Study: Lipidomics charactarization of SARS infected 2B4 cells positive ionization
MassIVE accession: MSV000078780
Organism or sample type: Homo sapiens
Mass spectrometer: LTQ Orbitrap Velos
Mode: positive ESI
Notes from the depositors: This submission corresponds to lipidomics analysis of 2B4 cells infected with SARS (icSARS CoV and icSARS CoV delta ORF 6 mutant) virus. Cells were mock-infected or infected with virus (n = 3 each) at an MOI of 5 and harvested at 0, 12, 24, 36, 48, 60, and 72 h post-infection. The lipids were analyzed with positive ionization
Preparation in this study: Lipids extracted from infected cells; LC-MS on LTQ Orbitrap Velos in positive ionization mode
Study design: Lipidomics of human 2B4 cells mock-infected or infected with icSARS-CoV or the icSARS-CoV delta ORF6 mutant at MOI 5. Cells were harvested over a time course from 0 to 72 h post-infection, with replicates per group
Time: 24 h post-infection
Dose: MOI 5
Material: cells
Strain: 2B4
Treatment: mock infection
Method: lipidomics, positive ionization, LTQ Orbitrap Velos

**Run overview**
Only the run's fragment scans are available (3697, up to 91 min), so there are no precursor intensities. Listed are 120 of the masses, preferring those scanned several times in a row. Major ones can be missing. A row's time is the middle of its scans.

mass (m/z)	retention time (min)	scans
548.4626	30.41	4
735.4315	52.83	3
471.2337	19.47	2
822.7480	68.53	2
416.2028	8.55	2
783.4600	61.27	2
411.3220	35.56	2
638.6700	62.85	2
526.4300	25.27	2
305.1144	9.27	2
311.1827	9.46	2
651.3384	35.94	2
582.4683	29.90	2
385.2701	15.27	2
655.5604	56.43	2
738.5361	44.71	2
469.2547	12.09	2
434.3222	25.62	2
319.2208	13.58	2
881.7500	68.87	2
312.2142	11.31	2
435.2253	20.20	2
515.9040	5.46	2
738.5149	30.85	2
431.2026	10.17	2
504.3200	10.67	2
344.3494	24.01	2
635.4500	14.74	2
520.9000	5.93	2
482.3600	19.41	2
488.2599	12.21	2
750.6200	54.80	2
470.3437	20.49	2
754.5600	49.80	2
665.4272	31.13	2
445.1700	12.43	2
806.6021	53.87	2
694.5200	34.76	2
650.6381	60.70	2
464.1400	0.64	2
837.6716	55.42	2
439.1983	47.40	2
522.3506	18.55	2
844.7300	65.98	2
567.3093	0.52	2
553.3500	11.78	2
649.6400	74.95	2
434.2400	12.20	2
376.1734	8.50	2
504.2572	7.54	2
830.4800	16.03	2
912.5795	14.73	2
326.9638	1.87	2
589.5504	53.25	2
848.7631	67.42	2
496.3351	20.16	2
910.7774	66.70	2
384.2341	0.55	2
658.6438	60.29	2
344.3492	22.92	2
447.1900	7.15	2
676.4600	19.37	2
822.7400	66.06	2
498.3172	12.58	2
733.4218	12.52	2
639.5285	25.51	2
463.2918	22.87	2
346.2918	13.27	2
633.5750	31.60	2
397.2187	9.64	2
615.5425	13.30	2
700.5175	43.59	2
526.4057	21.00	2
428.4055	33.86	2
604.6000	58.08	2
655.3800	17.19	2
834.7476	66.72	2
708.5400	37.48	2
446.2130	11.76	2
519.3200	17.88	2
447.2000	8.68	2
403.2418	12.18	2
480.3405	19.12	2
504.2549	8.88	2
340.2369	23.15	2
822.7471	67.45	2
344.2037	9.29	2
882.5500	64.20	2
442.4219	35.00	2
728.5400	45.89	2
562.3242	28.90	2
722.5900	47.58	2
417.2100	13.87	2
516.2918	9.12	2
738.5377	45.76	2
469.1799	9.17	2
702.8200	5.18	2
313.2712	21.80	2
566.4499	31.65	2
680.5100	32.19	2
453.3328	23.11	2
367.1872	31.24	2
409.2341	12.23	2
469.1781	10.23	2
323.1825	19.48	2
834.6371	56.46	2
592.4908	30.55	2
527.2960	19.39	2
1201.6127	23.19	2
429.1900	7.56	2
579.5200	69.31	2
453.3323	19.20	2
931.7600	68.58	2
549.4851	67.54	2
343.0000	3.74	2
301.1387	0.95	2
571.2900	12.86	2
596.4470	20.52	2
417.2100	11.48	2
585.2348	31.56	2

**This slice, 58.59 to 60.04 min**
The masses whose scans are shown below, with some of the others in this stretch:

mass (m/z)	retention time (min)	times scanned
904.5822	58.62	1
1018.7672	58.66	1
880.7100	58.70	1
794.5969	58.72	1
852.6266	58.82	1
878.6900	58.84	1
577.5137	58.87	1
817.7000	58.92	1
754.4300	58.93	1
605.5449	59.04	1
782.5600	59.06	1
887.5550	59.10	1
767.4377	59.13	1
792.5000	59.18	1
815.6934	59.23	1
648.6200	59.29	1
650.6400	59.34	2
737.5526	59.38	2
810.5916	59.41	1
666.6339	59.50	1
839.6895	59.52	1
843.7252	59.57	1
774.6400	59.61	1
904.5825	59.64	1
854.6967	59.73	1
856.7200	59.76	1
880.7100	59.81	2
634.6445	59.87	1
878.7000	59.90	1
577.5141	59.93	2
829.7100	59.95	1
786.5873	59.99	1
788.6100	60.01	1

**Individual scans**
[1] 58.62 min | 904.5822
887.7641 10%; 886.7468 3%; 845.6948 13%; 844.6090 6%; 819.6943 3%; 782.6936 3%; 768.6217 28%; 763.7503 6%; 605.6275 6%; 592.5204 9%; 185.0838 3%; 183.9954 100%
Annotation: Best ion formula, uncertain: C47H87NO13P+. This scan alone may not settle the call.

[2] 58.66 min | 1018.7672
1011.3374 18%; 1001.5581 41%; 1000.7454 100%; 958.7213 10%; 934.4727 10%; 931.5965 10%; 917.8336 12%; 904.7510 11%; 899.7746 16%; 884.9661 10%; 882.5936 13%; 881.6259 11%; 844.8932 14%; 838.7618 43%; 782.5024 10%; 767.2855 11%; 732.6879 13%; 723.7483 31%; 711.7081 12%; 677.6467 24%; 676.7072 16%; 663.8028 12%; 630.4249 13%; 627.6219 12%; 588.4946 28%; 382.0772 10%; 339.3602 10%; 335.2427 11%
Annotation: Best ion formula, uncertain: C56H108NO14+.

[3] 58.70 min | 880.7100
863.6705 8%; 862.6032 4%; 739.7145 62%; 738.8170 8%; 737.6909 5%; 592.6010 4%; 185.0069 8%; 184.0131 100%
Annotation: Best ion formula, uncertain: C52H99NO7P+. Confidence 0.51.

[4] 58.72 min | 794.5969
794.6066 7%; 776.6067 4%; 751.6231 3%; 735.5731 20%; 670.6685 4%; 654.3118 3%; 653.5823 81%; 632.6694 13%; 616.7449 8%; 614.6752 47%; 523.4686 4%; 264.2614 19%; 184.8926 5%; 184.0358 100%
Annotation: Best ion formula, uncertain: C46H85NO7P+. This scan alone may not settle the call. Confidence 0.71.
Peak formulas, by exact mass:
794.6066 = C46H85NO7P+ precursor
653.5823 = C44H77O3+
184.0358 = C4H11NO5P+

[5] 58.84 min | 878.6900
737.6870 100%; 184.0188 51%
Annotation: Best ion formula, uncertain: C52H97NO7P+. This scan alone may not settle the call. Confidence 0.65.
Peak formulas, by exact mass:
737.6870 = C47H94O3P+

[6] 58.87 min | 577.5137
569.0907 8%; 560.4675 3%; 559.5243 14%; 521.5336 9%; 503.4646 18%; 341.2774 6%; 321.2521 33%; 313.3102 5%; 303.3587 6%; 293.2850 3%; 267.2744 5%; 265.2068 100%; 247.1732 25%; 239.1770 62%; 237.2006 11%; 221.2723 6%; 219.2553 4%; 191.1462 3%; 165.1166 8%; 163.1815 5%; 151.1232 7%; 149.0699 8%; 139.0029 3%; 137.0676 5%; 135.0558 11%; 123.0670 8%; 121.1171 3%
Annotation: Ion formula C37H69O4+; adduct and structure open. This scan alone may not settle the call.

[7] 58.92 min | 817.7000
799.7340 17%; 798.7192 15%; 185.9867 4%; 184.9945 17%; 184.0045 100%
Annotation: Best ion formula, uncertain: C47H96N2O6P+. The selected precursor is its M+2 isotope peak.

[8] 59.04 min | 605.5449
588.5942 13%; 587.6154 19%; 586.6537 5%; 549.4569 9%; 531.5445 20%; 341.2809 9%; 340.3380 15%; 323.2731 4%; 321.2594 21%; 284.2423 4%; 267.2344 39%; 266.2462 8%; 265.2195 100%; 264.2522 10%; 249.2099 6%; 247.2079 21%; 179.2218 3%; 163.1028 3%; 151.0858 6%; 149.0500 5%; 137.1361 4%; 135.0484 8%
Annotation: Best ion formula, uncertain: C39H73O4+.

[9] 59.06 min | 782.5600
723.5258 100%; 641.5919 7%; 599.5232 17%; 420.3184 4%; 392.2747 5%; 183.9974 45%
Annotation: Best ion formula, uncertain: C42H82NNaO8P+. This scan alone may not settle the call. Confidence 0.59.
Peak formulas, by exact mass:
641.5919 = C40H82O3P+
183.9974 = CH8NNaO6P+

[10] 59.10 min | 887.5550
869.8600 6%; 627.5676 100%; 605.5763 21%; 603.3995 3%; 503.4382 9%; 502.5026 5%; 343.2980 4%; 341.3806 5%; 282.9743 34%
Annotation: Ion C47H84O13P+, likely [M+H]+ of C47H83O13P; structure open. This scan alone may not settle the call. Confidence 0.75.
Peak formulas, by exact mass:
627.5676 = C42H75O3+

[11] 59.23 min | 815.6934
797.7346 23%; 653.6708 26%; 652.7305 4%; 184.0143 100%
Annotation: A weak lead: SM 42:1;O2, C47H95N2O6P, [M+H]+. Confidence 0.62.
Peak formulas, by exact mass:
184.0143 = C7H7NO3P+

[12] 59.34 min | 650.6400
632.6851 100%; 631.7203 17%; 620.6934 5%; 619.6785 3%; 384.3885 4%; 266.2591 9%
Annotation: Ion formula C42H84NO3+; adduct and structure open. This scan alone may not settle the call. Much of the strong signal is not assigned to this ion.

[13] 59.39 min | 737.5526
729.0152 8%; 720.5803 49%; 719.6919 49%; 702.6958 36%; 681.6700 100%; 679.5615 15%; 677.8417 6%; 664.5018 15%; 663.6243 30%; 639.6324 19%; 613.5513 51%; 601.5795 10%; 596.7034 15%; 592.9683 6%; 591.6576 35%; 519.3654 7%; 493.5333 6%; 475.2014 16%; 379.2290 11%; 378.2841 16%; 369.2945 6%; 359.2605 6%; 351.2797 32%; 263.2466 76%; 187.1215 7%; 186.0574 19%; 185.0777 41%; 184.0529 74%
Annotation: Best ion formula, uncertain: C42H78N2O6P+. This scan alone may not settle the call.

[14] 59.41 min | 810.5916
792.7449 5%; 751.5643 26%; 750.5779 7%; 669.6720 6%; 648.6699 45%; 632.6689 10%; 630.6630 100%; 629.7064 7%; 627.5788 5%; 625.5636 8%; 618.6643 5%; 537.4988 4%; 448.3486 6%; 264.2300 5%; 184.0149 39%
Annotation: Best ion formula, uncertain: C46H85NO8P+. This scan alone may not settle the call. Much of the strong signal is not assigned to this ion.

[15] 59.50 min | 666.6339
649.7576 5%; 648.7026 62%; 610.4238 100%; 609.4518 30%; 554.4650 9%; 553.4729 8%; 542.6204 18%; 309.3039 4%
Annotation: Best ion formula, uncertain: C42H84NO4+. Much of the strong signal is not assigned to this ion.

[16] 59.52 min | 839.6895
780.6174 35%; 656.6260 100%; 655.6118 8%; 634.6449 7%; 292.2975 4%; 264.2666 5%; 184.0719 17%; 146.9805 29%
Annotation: Ion C47H97N2NaO6P+, likely [M+Na]+ of C47H97N2O6P; structure open. Confidence 0.75.
Peak formulas, by exact mass:
780.6174 = C44H88NNaO6P+
634.6449 = C42H84NO2+
264.2666 = C18H34N+
146.9805 = C2H5NaO4P+

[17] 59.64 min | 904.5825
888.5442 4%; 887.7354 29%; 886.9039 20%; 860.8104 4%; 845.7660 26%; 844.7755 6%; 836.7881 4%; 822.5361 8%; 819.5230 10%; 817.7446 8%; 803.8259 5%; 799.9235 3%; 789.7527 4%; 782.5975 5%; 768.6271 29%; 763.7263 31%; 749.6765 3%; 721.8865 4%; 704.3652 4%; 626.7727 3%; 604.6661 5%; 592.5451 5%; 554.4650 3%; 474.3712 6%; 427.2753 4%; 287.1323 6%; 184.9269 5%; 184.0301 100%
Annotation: Best ion formula, uncertain: C47H87NO13P+. Confidence 0.56.
Peak formulas, by exact mass:
819.5230 = C42H78NO12P+•
782.5975 = C45H85NO7P+
768.6271 = C45H86NO8+
474.3712 = C33H48NO+
287.1323 = C10H23O9+

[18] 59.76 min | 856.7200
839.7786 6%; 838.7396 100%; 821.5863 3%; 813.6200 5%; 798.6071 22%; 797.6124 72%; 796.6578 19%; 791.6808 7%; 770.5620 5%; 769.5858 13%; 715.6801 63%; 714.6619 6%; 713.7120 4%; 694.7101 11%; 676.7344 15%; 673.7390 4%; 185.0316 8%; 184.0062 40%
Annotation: Best ion formula, uncertain: C50H98NO9+. This scan alone may not settle the call. Much of the strong signal is not assigned to this ion.

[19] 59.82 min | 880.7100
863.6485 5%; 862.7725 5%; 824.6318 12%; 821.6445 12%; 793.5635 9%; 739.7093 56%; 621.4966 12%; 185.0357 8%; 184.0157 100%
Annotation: Best ion formula, uncertain: C52H99NO7P+. This scan alone may not settle the call.

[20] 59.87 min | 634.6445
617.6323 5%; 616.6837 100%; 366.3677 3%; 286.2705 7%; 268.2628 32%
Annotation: Ion formula C42H84NO2+; adduct and structure open. This scan alone may not settle the call. Much of the strong signal is not assigned to this ion.

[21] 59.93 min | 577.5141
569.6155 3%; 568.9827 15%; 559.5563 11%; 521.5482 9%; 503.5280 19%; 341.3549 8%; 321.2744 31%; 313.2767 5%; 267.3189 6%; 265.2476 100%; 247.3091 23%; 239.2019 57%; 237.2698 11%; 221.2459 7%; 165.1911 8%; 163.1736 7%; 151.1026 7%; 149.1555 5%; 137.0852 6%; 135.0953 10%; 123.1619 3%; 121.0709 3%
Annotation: Best ion formula, uncertain: C37H69O4+. This scan alone may not settle the call.

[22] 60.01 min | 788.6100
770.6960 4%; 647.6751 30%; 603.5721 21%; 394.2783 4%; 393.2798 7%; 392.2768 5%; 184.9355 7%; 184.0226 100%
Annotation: Best ion formula, uncertain: C44H87NO8P+. This scan alone may not settle the call. Confidence 0.70.
Peak formulas, by exact mass:
392.2768 = C23H38NO4+
184.0226 = C7H6NO5+

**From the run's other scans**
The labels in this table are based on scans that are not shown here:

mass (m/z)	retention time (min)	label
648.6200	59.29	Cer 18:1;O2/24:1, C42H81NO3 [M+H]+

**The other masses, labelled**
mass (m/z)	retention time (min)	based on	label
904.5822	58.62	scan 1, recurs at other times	tentatively C47H87NO13P+ (perhaps background, or a peak's tail)
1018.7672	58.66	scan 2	tentatively C56H108NO14+
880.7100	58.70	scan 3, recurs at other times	tentatively C52H99NO7P+ (perhaps background, or a peak's tail)
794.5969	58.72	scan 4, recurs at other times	tentatively C46H85NO7P+ (perhaps background, or a peak's tail)
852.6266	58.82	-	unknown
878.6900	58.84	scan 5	tentatively C52H97NO7P+
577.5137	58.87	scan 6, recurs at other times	probably C37H69O4+ (perhaps background, or a peak's tail)
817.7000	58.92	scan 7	perhaps an isotope peak of C47H96N2O6P+
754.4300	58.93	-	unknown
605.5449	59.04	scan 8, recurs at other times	tentatively C39H73O4+ (perhaps background, or a peak's tail)
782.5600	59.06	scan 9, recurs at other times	tentatively C42H82NNaO8P+ (perhaps background, or a peak's tail)
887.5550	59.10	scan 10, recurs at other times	probably C47H83O13P [M+H]+ (perhaps background, or a peak's tail)
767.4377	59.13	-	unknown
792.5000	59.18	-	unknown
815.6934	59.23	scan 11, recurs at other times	tentatively SM 42:1;O2, C47H95N2O6P [M+H]+ (perhaps background, or a peak's tail)
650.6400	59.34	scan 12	probably C42H84NO3+ (the spectrum may be mixed)
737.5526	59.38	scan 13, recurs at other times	tentatively C42H78N2O6P+ (perhaps background, or a peak's tail)
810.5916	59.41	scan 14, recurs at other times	tentatively C46H85NO8P+ (the spectrum may be mixed) (perhaps background, or a peak's tail)
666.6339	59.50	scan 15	tentatively C42H84NO4+ (the spectrum may be mixed)
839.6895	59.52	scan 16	probably C47H97N2O6P [M+Na]+
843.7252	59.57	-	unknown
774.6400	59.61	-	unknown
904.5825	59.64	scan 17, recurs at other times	tentatively C47H87NO13P+ (perhaps background, or a peak's tail)
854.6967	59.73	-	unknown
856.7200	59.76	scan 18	tentatively C50H98NO9+ (the spectrum may be mixed)
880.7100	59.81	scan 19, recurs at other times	tentatively C52H99NO7P+ (perhaps background, or a peak's tail)
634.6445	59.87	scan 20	probably C42H84NO2+ (the spectrum may be mixed)
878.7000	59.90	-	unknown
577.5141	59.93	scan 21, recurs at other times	tentatively C37H69O4+ (perhaps background, or a peak's tail)
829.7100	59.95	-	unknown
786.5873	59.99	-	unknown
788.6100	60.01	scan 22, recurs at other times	tentatively C44H87NO8P+ (perhaps background, or a peak's tail)